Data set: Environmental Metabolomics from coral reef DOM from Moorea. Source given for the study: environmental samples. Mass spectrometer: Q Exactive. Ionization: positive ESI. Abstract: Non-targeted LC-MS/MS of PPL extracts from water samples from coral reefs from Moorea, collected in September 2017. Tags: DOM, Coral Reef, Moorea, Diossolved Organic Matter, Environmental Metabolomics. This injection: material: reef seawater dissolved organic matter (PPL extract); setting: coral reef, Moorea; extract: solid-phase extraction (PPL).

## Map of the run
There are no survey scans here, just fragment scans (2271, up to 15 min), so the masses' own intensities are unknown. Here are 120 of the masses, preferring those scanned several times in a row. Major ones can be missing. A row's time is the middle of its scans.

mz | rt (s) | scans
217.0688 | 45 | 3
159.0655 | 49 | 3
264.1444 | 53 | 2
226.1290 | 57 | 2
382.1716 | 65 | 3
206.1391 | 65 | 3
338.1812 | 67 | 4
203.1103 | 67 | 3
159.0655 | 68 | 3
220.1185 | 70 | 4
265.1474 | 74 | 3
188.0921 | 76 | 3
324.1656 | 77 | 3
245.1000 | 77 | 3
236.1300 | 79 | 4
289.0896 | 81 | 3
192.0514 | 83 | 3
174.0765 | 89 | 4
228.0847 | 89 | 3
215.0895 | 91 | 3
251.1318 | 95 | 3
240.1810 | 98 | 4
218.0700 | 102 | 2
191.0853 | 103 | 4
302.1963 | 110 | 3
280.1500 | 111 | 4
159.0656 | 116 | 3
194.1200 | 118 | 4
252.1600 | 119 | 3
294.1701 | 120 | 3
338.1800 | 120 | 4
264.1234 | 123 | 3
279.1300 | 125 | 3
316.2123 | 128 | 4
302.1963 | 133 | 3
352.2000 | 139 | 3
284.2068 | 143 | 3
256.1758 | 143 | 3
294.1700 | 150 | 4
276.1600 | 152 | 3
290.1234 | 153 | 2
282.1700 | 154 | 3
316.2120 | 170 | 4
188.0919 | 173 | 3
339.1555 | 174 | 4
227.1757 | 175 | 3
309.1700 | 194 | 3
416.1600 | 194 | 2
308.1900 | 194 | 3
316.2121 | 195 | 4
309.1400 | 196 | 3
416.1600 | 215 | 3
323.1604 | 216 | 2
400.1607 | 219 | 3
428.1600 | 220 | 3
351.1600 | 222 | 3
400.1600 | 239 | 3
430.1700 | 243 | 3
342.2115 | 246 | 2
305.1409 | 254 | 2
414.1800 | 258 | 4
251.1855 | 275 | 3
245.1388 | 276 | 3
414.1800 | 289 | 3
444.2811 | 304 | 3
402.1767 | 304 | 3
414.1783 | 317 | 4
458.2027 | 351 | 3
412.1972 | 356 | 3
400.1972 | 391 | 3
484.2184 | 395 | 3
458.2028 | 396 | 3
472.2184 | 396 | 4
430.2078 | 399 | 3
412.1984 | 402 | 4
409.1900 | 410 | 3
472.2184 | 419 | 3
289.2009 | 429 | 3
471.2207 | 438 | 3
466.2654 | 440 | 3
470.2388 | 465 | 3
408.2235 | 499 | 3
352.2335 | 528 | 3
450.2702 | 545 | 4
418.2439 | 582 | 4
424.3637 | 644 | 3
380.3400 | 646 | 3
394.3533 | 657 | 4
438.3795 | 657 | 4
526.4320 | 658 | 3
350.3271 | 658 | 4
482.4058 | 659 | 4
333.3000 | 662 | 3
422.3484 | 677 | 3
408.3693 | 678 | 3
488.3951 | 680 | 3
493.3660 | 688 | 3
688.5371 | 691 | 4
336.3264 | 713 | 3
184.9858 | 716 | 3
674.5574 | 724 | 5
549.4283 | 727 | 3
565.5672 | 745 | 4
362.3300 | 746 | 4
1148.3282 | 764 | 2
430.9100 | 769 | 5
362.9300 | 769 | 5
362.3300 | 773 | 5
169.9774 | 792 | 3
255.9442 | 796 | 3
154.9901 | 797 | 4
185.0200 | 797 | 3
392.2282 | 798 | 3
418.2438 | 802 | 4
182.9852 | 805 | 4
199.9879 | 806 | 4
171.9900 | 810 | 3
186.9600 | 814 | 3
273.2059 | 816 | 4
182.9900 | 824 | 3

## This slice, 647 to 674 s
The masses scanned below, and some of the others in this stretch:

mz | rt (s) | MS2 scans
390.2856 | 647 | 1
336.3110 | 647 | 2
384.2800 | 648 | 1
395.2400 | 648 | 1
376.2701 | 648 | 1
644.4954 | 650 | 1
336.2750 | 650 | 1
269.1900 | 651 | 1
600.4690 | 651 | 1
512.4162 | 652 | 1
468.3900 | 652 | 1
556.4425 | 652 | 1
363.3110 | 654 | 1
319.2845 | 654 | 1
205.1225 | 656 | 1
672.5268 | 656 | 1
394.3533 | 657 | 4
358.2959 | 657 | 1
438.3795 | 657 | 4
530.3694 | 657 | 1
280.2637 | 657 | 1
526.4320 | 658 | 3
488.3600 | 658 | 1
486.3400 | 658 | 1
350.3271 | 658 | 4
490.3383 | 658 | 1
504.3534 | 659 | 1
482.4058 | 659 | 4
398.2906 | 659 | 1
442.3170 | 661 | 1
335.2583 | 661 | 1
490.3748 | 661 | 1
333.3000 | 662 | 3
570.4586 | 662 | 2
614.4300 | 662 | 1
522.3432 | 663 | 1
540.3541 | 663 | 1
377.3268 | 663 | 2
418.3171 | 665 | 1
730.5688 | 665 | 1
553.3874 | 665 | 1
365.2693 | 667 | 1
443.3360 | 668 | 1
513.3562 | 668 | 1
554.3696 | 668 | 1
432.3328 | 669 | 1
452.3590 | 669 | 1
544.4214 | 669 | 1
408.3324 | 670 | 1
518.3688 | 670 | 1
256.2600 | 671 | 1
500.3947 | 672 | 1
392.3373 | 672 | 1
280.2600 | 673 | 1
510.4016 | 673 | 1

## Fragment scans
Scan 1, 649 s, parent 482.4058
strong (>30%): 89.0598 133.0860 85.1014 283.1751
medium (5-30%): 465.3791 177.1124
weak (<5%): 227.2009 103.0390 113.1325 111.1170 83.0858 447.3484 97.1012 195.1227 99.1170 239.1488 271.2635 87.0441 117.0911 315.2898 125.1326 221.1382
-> Ion C25H56NO7+, likely [M+NH4]+ of C25H52O7; structure open. Class: Organooxygen compounds.
Annotated peaks:
m/z 465.3791 C25H53O7+ loss of NH3
m/z 283.1751 C12H27O7+ loss of C13H29N
m/z 227.2009 C14H27O2+
m/z 195.1227 C8H19O5+
m/z 113.1325 C8H17+
m/z 111.1170 C8H15+
m/z 103.0390 C4H7O3+
m/z 97.1012 C7H13+
m/z 85.1014 C6H13+
m/z 83.0858 C6H11+

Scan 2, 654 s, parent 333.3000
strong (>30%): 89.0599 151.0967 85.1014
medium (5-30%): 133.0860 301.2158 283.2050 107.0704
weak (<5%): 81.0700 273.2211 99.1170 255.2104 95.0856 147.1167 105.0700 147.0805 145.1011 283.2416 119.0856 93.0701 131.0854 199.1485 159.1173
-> Ion formula C19H41O4+; adduct and structure open. Class: Organooxygen compounds.
Annotated peaks:
m/z 151.0967 C6H15O4+ loss of C13H26
m/z 107.0704 C4H11O3+
m/z 99.1170 C7H15+
m/z 85.1014 C6H13+
m/z 81.0700 C6H9+

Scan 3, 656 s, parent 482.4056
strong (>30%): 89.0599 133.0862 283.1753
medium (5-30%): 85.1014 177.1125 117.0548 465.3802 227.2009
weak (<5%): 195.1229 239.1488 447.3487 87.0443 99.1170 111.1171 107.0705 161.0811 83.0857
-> Ion C25H56NO7+, likely [M+NH4]+ of C25H52O7; structure open. Class: Organooxygen compounds.
Annotated peaks:
m/z 465.3802 C25H53O7+ loss of NH3
m/z 283.1753 C12H27O7+ loss of C13H29N
m/z 227.2009 C14H27O2+
m/z 117.0548 C5H9O3+
m/z 85.1014 C6H13+

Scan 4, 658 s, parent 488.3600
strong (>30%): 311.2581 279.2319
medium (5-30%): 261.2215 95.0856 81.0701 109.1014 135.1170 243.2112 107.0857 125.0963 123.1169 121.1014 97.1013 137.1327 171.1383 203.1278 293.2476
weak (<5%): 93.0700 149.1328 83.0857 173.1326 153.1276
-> By mass alone: 171.1383 C10H19O2+, 137.1327 C10H17+, 135.1170 C10H15+, 125.0963 C8H13O+, 123.1169 C9H15+, 121.1014 C9H13+, 109.1014 C8H13+, 107.0857 C8H11+, 97.1013 C7H13+, 95.0856 C7H11+, 81.0701 C6H9+. Ranked ion formulas (unconfirmed): C26H50NO7+ 0.34.

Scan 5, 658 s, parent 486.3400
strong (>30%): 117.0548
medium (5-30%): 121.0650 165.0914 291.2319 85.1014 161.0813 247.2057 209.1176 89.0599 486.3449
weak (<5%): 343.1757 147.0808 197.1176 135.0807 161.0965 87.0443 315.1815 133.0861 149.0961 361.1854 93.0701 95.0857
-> Best ion formula, uncertain: C24H49NNaO7+. This ion alone may not settle the call.
Annotated peaks:
m/z 486.3449 C24H49NNaO7+ (precursor)
m/z 247.2057 C17H27O+
m/z 209.1176 C12H17O3+
m/z 165.0914 C10H13O2+
m/z 161.0813 C7H13O4+
m/z 121.0650 C8H9O+
m/z 117.0548 C5H9O3+
m/z 85.1014 C6H13+

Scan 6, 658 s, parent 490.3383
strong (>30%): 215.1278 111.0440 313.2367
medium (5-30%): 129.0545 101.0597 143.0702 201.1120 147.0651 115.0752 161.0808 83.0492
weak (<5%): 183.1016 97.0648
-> Ion C25H48NO8+, likely [M+NH4]+ of C25H44O8; structure open.
Annotated peaks:
m/z 313.2367 C18H33O4+ loss of C7H15NO4
m/z 215.1278 C11H19O4+
m/z 201.1120 C10H17O4+
m/z 161.0808 C7H13O4+
m/z 147.0651 C6H11O4+
m/z 143.0702 C7H11O3+
m/z 129.0545 C6H9O3+
m/z 115.0752 C6H11O2+
m/z 111.0440 C6H7O2+
m/z 101.0597 C5H9O2+
m/z 83.0492 C5H7O+

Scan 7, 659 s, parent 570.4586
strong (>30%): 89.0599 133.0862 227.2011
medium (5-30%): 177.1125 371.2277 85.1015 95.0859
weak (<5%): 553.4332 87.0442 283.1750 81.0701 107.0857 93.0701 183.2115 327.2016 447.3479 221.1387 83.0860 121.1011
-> Ion C29H64NO9+, likely [M+NH4]+ of C29H60O9; structure open. Class: Organooxygen compounds.
Annotated peaks:
m/z 553.4332 C29H61O9+ loss of NH3
m/z 371.2277 C16H35O9+ loss of C13H29N
m/z 283.1750 C12H27O7+
m/z 227.2011 C14H27O2+
m/z 177.1125 C8H17O4+
m/z 133.0862 C6H13O3+
m/z 95.0859 C7H11+
m/z 89.0599 C4H9O2+
m/z 87.0442 C4H7O2+
m/z 85.1015 C6H13+
m/z 81.0701 C6H9+

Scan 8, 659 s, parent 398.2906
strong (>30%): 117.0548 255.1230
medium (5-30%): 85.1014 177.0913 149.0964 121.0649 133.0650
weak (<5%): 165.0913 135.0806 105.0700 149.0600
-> Ion formula C22H40NO5+; adduct and structure open. Class: Phenol ethers.
Annotated peaks:
m/z 255.1230 C13H19O5+ loss of C9H21N
m/z 177.0913 C11H13O2+
m/z 149.0964 C10H13O+
m/z 133.0650 C9H9O+
m/z 121.0649 C8H9O+
m/z 117.0548 C5H9O3+
m/z 85.1014 C6H13+

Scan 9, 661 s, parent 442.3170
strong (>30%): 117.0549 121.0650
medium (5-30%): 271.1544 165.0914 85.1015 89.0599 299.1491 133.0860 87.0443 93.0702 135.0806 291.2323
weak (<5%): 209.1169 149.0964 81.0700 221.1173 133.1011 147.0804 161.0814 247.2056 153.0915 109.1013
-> Ion formula C24H44NO6+; adduct and structure open.
Annotated peaks:
m/z 299.1491 C15H23O6+ loss of C9H21N
m/z 291.2323 C19H31O2+ loss of C5H13NO4
m/z 271.1544 C14H23O5+ loss of C10H21NO
m/z 165.0914 C10H13O2+
m/z 135.0806 C9H11O+
m/z 121.0650 C8H9O+
m/z 117.0549 C5H9O3+
m/z 93.0702 C7H9+
m/z 87.0443 C4H7O2+
m/z 85.1015 C6H13+

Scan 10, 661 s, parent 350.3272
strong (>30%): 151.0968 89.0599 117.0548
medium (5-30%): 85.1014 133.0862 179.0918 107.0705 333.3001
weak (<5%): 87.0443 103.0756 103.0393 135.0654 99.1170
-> Ion C19H44NO4+, likely [M+NH4]+ of C19H40O4; structure open. Class: Organooxygen compounds.
Annotated peaks:
m/z 333.3001 C19H41O4+ loss of NH3
m/z 151.0968 C6H15O4+ loss of C13H29N
m/z 117.0548 C5H9O3+
m/z 107.0705 C4H11O3+
m/z 85.1014 C6H13+
Chance of each structure for C19H40O4 [M+NH4]+:
2-[2-(2-tridecoxyethoxy)ethoxy]ethanol, CCCCCCCCCCCCCOCCOCCOCCO, p=48%
other, p=52%

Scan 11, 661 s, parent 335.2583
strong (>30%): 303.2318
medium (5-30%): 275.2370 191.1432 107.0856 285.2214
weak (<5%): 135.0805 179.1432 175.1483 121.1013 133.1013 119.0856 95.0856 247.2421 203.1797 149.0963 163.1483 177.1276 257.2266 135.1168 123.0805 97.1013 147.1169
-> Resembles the [M+H]+ spectrum of a known compound (C=C1CCC2C(C)(C)CCCC2(C)C1CCC(=CC(=O)OC)COC(C)=O, m/z 377.2686); the precursor differs by -C2H2O. That gives C21H34O3 ([M+H]+). The link is tentative.
Annotated peaks:
m/z 303.2318 C20H31O2+ loss of CH4O
m/z 285.2214 C20H29O+
m/z 275.2370 C19H31O+ loss of C2H4O2
m/z 257.2266 C19H29+ loss of C2H6O3
m/z 179.1432 C12H19O+ loss of C9H16O2
m/z 175.1483 C13H19+ loss of C8H16O3
m/z 163.1483 C12H19+ loss of C9H16O3
m/z 147.1169 C11H15+ loss of C10H20O3
m/z 135.1168 C10H15+
m/z 135.0805 C9H11O+
m/z 133.1013 C10H13+
m/z 123.0805 C8H11O+
m/z 121.1013 C9H13+
m/z 119.0856 C9H11+
m/z 107.0856 C8H11+
m/z 95.0856 C7H11+

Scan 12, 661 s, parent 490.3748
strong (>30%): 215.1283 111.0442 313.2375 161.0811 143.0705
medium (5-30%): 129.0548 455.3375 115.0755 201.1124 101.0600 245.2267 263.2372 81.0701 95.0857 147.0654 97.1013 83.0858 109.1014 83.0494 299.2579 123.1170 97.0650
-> Ion C26H52NO7+, likely [M+NH4]+ of C26H48O7; structure open.
Annotated peaks:
m/z 455.3375 C26H47O6+ loss of H2O + NH3
m/z 313.2375 C18H33O4+ loss of C8H19NO3
m/z 299.2579 C18H35O3+ loss of C8H17NO4
m/z 263.2372 C18H31O+
m/z 245.2267 C18H29+
m/z 215.1283 C11H19O4+
m/z 201.1124 C10H17O4+
m/z 161.0811 C7H13O4+
m/z 147.0654 C6H11O4+
m/z 143.0705 C7H11O3+
m/z 129.0548 C6H9O3+
m/z 123.1170 C9H15+
m/z 115.0755 C6H11O2+
m/z 111.0442 C6H7O2+
m/z 109.1014 C8H13+
m/z 101.0600 C5H9O2+
m/z 97.1013 C7H13+
m/z 97.0650 C6H9O+
m/z 95.0857 C7H11+
m/z 83.0858 C6H11+
m/z 83.0494 C5H7O+
m/z 81.0701 C6H9+

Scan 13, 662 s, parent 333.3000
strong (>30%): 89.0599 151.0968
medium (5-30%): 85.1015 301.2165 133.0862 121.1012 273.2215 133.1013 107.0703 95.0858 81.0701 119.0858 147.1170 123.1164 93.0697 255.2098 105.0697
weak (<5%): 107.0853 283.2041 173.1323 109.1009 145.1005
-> Comes out with scan 10, and together they fit one molecule, C19H40O4, as [M+NH4]+ there and [M+H]+ here. That would make the ion C19H41O4+.
Annotated peaks:
m/z 151.0968 C6H15O4+ loss of C13H26
m/z 147.1170 C11H15+
m/z 133.1013 C10H13+
m/z 123.1164 C9H15+
m/z 121.1012 C9H13+
m/z 119.0858 C9H11+
m/z 109.1009 C8H13+
m/z 107.0853 C8H11+
m/z 107.0703 C4H11O3+
m/z 105.0697 C8H9+
m/z 95.0858 C7H11+
m/z 93.0697 C7H9+
m/z 85.1015 C6H13+
m/z 81.0701 C6H9+
Chance of each structure for C19H40O4 [M+H]+:
2-[2-(2-tridecoxyethoxy)ethoxy]ethanol, CCCCCCCCCCCCCOCCOCCOCCO, p=51%
other, p=49%

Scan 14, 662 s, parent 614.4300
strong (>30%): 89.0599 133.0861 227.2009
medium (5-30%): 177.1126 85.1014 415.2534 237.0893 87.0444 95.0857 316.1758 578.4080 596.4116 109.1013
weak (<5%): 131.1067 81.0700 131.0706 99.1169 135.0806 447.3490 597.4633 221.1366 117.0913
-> Best ion formula, uncertain: C33H60NO9+.
Annotated peaks:
m/z 316.1758 C15H26NO6+
m/z 227.2009 C14H27O2+
m/z 131.1067 C7H15O2+
m/z 131.0706 C6H11O3+
m/z 109.1013 C8H13+
m/z 95.0857 C7H11+
m/z 87.0444 C4H7O2+
m/z 85.1014 C6H13+
m/z 81.0700 C6H9+

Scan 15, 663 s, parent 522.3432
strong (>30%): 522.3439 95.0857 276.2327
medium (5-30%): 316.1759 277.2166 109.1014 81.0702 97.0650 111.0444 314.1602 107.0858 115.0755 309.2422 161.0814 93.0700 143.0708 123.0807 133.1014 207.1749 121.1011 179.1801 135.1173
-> Ion formula C29H48NO7+; adduct and structure open. Class: Peptidomimetics.
Annotated peaks:
m/z 522.3439 C29H48NO7+ (precursor)
m/z 316.1759 C15H26NO6+
m/z 314.1602 C15H24NO6+
m/z 309.2422 C19H33O3+
m/z 277.2166 C18H29O2+
m/z 276.2327 C18H30NO+
m/z 207.1749 C14H23O+
m/z 179.1801 C13H23+
m/z 161.0814 C7H13O4+
m/z 143.0708 C7H11O3+
m/z 135.1173 C10H15+
m/z 133.1014 C10H13+
m/z 123.0807 C8H11O+
m/z 121.1011 C9H13+
m/z 115.0755 C6H11O2+
m/z 111.0444 C6H7O2+
m/z 109.1014 C8H13+
m/z 107.0858 C8H11+
m/z 97.0650 C6H9O+
m/z 95.0857 C7H11+
m/z 93.0700 C7H9+
m/z 81.0702 C6H9+

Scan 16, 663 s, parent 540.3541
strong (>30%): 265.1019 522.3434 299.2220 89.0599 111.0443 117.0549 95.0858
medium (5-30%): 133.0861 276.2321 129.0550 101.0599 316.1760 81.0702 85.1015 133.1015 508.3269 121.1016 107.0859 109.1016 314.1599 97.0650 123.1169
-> [M+H]+ of C29H49NO8; a weak lead is Methyl tumonoate B, CCCCCCCC=C(C)C(O)C(C)C(=O)N1CCCC1C(=O)OC(C(=O)OC(C)C(=O)OC)C(C)CC or something close to it.
Annotated peaks:
m/z 522.3434 C29H48NO7+ loss of H2O
m/z 508.3269 C28H46NO7+ loss of CH4O
m/z 316.1760 C15H26NO6+
m/z 314.1599 C15H24NO6+
m/z 299.2220 C17H31O4+
m/z 276.2321 C18H30NO+
m/z 265.1019 C21H13+
m/z 133.1015 C10H13+
m/z 129.0550 C6H9O3+
m/z 123.1169 C9H15+
m/z 121.1016 C9H13+
m/z 117.0549 C5H9O3+
m/z 111.0443 C6H7O2+
m/z 109.1016 C8H13+
m/z 107.0859 C8H11+
m/z 101.0599 C5H9O2+
m/z 97.0650 C6H9O+
m/z 95.0858 C7H11+
m/z 85.1015 C6H13+
m/z 81.0702 C6H9+
Chance of each structure for C29H49NO8 [M+H]+:
Methyl tumonoate B, CCCCCCCC=C(C)C(O)C(C)C(=O)N1CCCC1C(=O)OC(C(=O)OC(C)C(=O)OC)C(C)CC, p=10%
other, p=90%

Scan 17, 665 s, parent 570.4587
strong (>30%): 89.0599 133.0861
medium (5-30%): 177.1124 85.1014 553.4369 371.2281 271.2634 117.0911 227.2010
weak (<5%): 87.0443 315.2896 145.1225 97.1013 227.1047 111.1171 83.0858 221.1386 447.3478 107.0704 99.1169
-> Level 3: related to the [M+NH4]+ ion of Polidocanol, CCCCCCCCCCCCOCCOCCOCCOCCOCCOCCOCCOCCOCCO, with -CH2O (-30.0106 Da). Ion C29H64NO9+, neutral C29H60O9. The scaffold is a hypothesis.
Annotated peaks:
m/z 371.2281 C16H35O9+ loss of C13H29N
m/z 271.2634 C17H35O2+
m/z 221.1386 C10H21O5+
m/z 177.1124 C8H17O4+
m/z 133.0861 C6H13O3+
m/z 117.0911 C6H13O2+
m/z 111.1171 C8H15+
m/z 107.0704 C4H11O3+
m/z 99.1169 C7H15+
m/z 97.1013 C7H13+
m/z 89.0599 C4H9O2+
m/z 87.0443 C4H7O2+
m/z 85.1014 C6H13+
m/z 83.0858 C6H11+

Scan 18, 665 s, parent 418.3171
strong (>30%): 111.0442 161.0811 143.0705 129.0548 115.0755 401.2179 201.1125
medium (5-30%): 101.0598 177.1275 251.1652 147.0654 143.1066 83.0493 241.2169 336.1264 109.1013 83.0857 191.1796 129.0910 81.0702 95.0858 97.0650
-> Ion C22H44NO6+, likely [M+NH4]+ of C22H40O6; structure open. Class: Fatty Acyls.
Annotated peaks:
m/z 241.2169 C15H29O2+ loss of C7H15NO4
m/z 201.1125 C10H17O4+
m/z 191.1796 C14H23+
m/z 177.1275 C12H17O+
m/z 161.0811 C7H13O4+
m/z 147.0654 C6H11O4+
m/z 143.1066 C8H15O2+
m/z 143.0705 C7H11O3+
m/z 129.0910 C7H13O2+
m/z 129.0548 C6H9O3+
m/z 115.0755 C6H11O2+
m/z 111.0442 C6H7O2+
m/z 109.1013 C8H13+
m/z 101.0598 C5H9O2+
m/z 97.0650 C6H9O+
m/z 95.0858 C7H11+
m/z 83.0857 C6H11+
m/z 83.0493 C5H7O+
m/z 81.0702 C6H9+

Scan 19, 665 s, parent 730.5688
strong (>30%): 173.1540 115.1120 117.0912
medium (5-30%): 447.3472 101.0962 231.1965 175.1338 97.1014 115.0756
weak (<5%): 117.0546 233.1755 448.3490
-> Ion C37H80NO12+, likely [M+NH4]+ of C37H76O12; structure open. Class: Organooxygen compounds.
Annotated peaks:
m/z 231.1965 C13H27O3+
m/z 175.1338 C9H19O3+
m/z 173.1540 C10H21O2+
m/z 117.0912 C6H13O2+
m/z 115.1120 C7H15O+
m/z 115.0756 C6H11O2+
m/z 101.0962 C6H13O+
m/z 97.1014 C7H13+
Chance of each structure for C37H76O12 [M+NH4]+:
CCCCOCC(C)OCC(C)OCC(C)OCC(C)OCC(C)OCC(C)OCC(C)OCC(C)OCC(C)OCC(C)OCC(C)O, p=38%
CCCCOC(C)COC(C)COC(C)COC(C)COC(C)COC(C)COC(C)COC(C)COC(C)COC(C)COC(C)CO, p=13%
CCCCOCCCOCCCOCCCOCCCOCCCOCCCOCCCOCCCOCCCOCCCOCCCO, p=3%
other, p=46%

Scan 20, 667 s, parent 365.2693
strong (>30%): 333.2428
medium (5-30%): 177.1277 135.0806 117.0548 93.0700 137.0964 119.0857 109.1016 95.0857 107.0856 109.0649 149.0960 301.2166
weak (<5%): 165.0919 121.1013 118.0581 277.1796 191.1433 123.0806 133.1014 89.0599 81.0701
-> Ion formula C22H37O4+; adduct and structure open.
Annotated peaks:
m/z 333.2428 C21H33O3+ loss of CH4O
m/z 301.2166 C20H29O2+
m/z 177.1277 C12H17O+ loss of C10H20O3
m/z 165.0919 C10H13O2+
m/z 149.0960 C10H13O+
m/z 137.0964 C9H13O+
m/z 135.0806 C9H11O+
m/z 119.0857 C9H11+
m/z 117.0548 C5H9O3+
m/z 109.1016 C8H13+
m/z 109.0649 C7H9O+
m/z 107.0856 C8H11+
m/z 95.0857 C7H11+
m/z 93.0700 C7H9+

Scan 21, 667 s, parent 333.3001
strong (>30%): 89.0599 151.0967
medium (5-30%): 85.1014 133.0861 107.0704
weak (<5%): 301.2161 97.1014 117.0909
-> Appears at about the same time as scan 10, and together they fit one molecule, C19H40O4, as [M+NH4]+ there and [M+H]+ here. So this ion is probably C19H41O4+.
Annotated peaks:
m/z 151.0967 C6H15O4+ loss of C13H26
m/z 107.0704 C4H11O3+
m/z 85.1014 C6H13+

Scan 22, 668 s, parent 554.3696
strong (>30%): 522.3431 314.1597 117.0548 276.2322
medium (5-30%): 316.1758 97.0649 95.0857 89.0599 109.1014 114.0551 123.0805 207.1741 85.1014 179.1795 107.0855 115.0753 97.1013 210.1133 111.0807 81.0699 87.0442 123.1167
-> Ion C30H52NO8+, likely [M+H]+ of C30H51NO8; structure open. Class: Peptidomimetics.
Annotated peaks:
m/z 522.3431 C29H48NO7+ loss of CH4O
m/z 316.1758 C15H26NO6+
m/z 314.1597 C15H24NO6+
m/z 276.2322 C18H30NO+
m/z 210.1133 C11H16NO3+
m/z 207.1741 C14H23O+
m/z 179.1795 C13H23+
m/z 123.1167 C9H15+
m/z 123.0805 C8H11O+
m/z 117.0548 C5H9O3+
m/z 115.0753 C6H11O2+
m/z 114.0551 C5H8NO2+
m/z 111.0807 C7H11O+
m/z 109.1014 C8H13+
m/z 107.0855 C8H11+
m/z 97.1013 C7H13+
m/z 97.0649 C6H9O+
m/z 95.0857 C7H11+
m/z 87.0442 C4H7O2+
m/z 85.1014 C6H13+
m/z 81.0699 C6H9+

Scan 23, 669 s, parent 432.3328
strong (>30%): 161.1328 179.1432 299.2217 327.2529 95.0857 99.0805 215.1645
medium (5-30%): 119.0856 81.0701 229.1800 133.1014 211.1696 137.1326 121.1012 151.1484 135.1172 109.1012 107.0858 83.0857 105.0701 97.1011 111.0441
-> Ion C23H46NO6+, likely [M+NH4]+ of C23H42O6; structure open. Class: Fatty Acyls.
Annotated peaks:
m/z 327.2529 C19H35O4+ loss of C4H11NO2
m/z 299.2217 C17H31O4+ loss of C6H15NO2
m/z 229.1800 C13H25O3+
m/z 215.1645 C12H23O3+
m/z 211.1696 C13H23O2+
m/z 179.1432 C12H19O+
m/z 161.1328 C12H17+
m/z 151.1484 C11H19+
m/z 137.1326 C10H17+
m/z 135.1172 C10H15+
m/z 133.1014 C10H13+
m/z 121.1012 C9H13+
m/z 119.0856 C9H11+
m/z 111.0441 C6H7O2+
m/z 109.1012 C8H13+
m/z 107.0858 C8H11+
m/z 105.0701 C8H9+
m/z 99.0805 C6H11O+
m/z 97.1011 C7H13+
m/z 95.0857 C7H11+
m/z 83.0857 C6H11+
m/z 81.0701 C6H9+

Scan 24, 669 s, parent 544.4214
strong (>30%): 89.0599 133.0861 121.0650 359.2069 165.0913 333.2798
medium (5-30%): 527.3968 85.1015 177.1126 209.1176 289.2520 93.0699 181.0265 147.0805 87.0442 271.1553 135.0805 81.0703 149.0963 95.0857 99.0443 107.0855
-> Ion C30H58NO7+, likely [M+NH4]+ of C30H54O7; structure open. Class: Benzene and substituted derivatives.
Annotated peaks:
m/z 359.2069 C18H31O7+ loss of C12H27N
m/z 289.2520 C20H33O+
m/z 209.1176 C12H17O3+
m/z 165.0913 C10H13O2+
m/z 149.0963 C10H13O+
m/z 147.0805 C10H11O+
m/z 135.0805 C9H11O+
m/z 121.0650 C8H9O+
m/z 107.0855 C8H11+
m/z 99.0443 C5H7O2+
m/z 95.0857 C7H11+
m/z 93.0699 C7H9+
m/z 87.0442 C4H7O2+
m/z 85.1015 C6H13+
m/z 81.0703 C6H9+

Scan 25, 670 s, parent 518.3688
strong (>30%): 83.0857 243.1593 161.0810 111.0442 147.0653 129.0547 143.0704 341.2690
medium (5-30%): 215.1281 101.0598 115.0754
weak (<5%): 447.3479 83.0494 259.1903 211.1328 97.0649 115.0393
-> Best ion formula, uncertain: C27H52NO8+.
Annotated peaks:
m/z 341.2690 C20H37O4+ loss of C7H15NO4
m/z 243.1593 C13H23O4+
m/z 215.1281 C11H19O4+
m/z 161.0810 C7H13O4+
m/z 147.0653 C6H11O4+
m/z 143.0704 C7H11O3+
m/z 129.0547 C6H9O3+
m/z 115.0754 C6H11O2+
m/z 111.0442 C6H7O2+
m/z 101.0598 C5H9O2+
m/z 83.0857 C6H11+
m/z 83.0494 C5H7O+

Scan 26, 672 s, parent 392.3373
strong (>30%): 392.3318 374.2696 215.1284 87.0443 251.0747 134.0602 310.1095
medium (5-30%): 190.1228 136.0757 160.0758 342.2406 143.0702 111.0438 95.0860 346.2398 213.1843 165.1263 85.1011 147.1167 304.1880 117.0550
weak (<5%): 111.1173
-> By mass alone: 147.1167 C11H15+, 143.0702 C7H11O3+, 136.0757 C8H10NO+, 117.0550 C5H9O3+, 111.1173 C8H15+, 111.0438 C6H7O2+, 95.0860 C7H11+, 87.0443 C4H7O2+, 85.1011 C6H13+. Commonly read as 136.0757 (tyrosine immonium), though other structures fit.

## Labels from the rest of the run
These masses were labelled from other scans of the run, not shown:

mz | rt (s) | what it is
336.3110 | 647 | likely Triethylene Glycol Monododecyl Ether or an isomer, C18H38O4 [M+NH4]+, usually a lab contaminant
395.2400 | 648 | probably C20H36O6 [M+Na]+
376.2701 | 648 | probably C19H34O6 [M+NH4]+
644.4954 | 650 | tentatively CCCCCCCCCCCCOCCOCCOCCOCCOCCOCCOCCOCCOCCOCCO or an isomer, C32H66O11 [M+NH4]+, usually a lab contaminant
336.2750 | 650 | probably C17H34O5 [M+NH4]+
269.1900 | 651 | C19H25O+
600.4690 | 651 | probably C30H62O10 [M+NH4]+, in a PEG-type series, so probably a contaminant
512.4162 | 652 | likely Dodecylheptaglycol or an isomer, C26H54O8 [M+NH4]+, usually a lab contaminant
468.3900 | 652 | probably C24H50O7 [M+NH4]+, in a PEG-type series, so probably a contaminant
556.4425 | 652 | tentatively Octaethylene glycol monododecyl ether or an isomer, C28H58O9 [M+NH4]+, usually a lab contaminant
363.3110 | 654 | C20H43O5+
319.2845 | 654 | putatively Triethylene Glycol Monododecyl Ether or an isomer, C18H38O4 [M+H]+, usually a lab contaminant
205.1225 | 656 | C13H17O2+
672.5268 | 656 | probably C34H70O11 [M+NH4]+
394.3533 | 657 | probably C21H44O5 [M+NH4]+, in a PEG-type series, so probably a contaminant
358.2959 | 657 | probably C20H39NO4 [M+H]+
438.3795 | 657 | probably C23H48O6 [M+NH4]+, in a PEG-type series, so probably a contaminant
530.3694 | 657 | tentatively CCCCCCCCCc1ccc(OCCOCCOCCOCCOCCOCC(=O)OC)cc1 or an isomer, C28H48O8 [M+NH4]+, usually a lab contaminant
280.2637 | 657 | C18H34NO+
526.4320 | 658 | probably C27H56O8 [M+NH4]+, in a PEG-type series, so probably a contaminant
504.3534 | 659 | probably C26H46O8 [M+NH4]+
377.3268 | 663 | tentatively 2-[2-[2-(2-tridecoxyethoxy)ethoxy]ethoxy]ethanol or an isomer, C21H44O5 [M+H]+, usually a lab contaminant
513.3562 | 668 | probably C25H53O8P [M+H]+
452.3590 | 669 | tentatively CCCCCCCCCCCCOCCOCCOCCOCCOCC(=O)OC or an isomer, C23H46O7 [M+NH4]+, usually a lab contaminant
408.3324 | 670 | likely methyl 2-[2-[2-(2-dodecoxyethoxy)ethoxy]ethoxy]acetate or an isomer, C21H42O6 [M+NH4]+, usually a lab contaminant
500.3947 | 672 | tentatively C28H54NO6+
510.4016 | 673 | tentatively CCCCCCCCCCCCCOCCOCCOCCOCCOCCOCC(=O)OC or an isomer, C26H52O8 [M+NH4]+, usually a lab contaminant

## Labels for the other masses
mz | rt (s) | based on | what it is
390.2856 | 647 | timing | probably [M+NH4]+ of the molecule that gives 395.2400 (C20H36O6)
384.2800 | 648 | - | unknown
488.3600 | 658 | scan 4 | unknown
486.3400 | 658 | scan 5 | tentatively C24H49NNaO7+
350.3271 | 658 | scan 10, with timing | probably [M+NH4]+ of the molecule that gives 333.3000 (C19H40O4)
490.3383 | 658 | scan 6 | probably C25H44O8 [M+NH4]+
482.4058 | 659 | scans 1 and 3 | probably C25H52O7 [M+NH4]+, in a PEG-type series, so probably a contaminant
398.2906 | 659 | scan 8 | C22H40NO5+
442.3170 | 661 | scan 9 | C24H44NO6+
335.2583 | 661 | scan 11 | probably C21H34O3 [M+H]+
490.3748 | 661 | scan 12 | probably C26H48O7 [M+NH4]+
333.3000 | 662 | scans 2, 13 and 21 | probably C19H40O4 [M+H]+
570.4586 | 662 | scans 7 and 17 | probably C29H60O9 [M+NH4]+, in a PEG-type series, so probably a contaminant
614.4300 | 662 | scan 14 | tentatively C33H60NO9+
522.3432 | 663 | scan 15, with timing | probably [M+H-H2O]+ of the molecule that gives 540.3541 (tentatively Methyl tumonoate B or an isomer)
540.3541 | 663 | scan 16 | tentatively Methyl tumonoate B or an isomer, C29H49NO8 [M+H]+
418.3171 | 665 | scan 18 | probably C22H40O6 [M+NH4]+
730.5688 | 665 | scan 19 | probably C37H76O12 [M+NH4]+
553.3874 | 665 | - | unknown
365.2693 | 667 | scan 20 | C22H37O4+
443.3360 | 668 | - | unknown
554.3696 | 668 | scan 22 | probably C30H51NO8 [M+H]+
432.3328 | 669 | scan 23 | probably C23H42O6 [M+NH4]+
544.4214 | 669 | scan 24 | probably C30H54O7 [M+NH4]+
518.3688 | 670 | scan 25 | tentatively C27H52NO8+
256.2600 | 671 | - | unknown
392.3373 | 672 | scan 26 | unknown
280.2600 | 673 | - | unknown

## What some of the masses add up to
- At 648 s, 2 masses probably come from one molecule, C20H36O6: 395.2400 [M+Na]+ and 390.2856 [M+NH4]+.
- At 662 s, 2 masses probably come from one molecule, C19H40O4: 333.3000 [M+H]+ and 350.3271 [M+NH4]+.
- At 663 s, 2 masses probably come from one molecule, tentatively Methyl tumonoate B or an isomer (C29H49NO8): 540.3541 [M+H]+ and 522.3432 [M+H-H2O]+.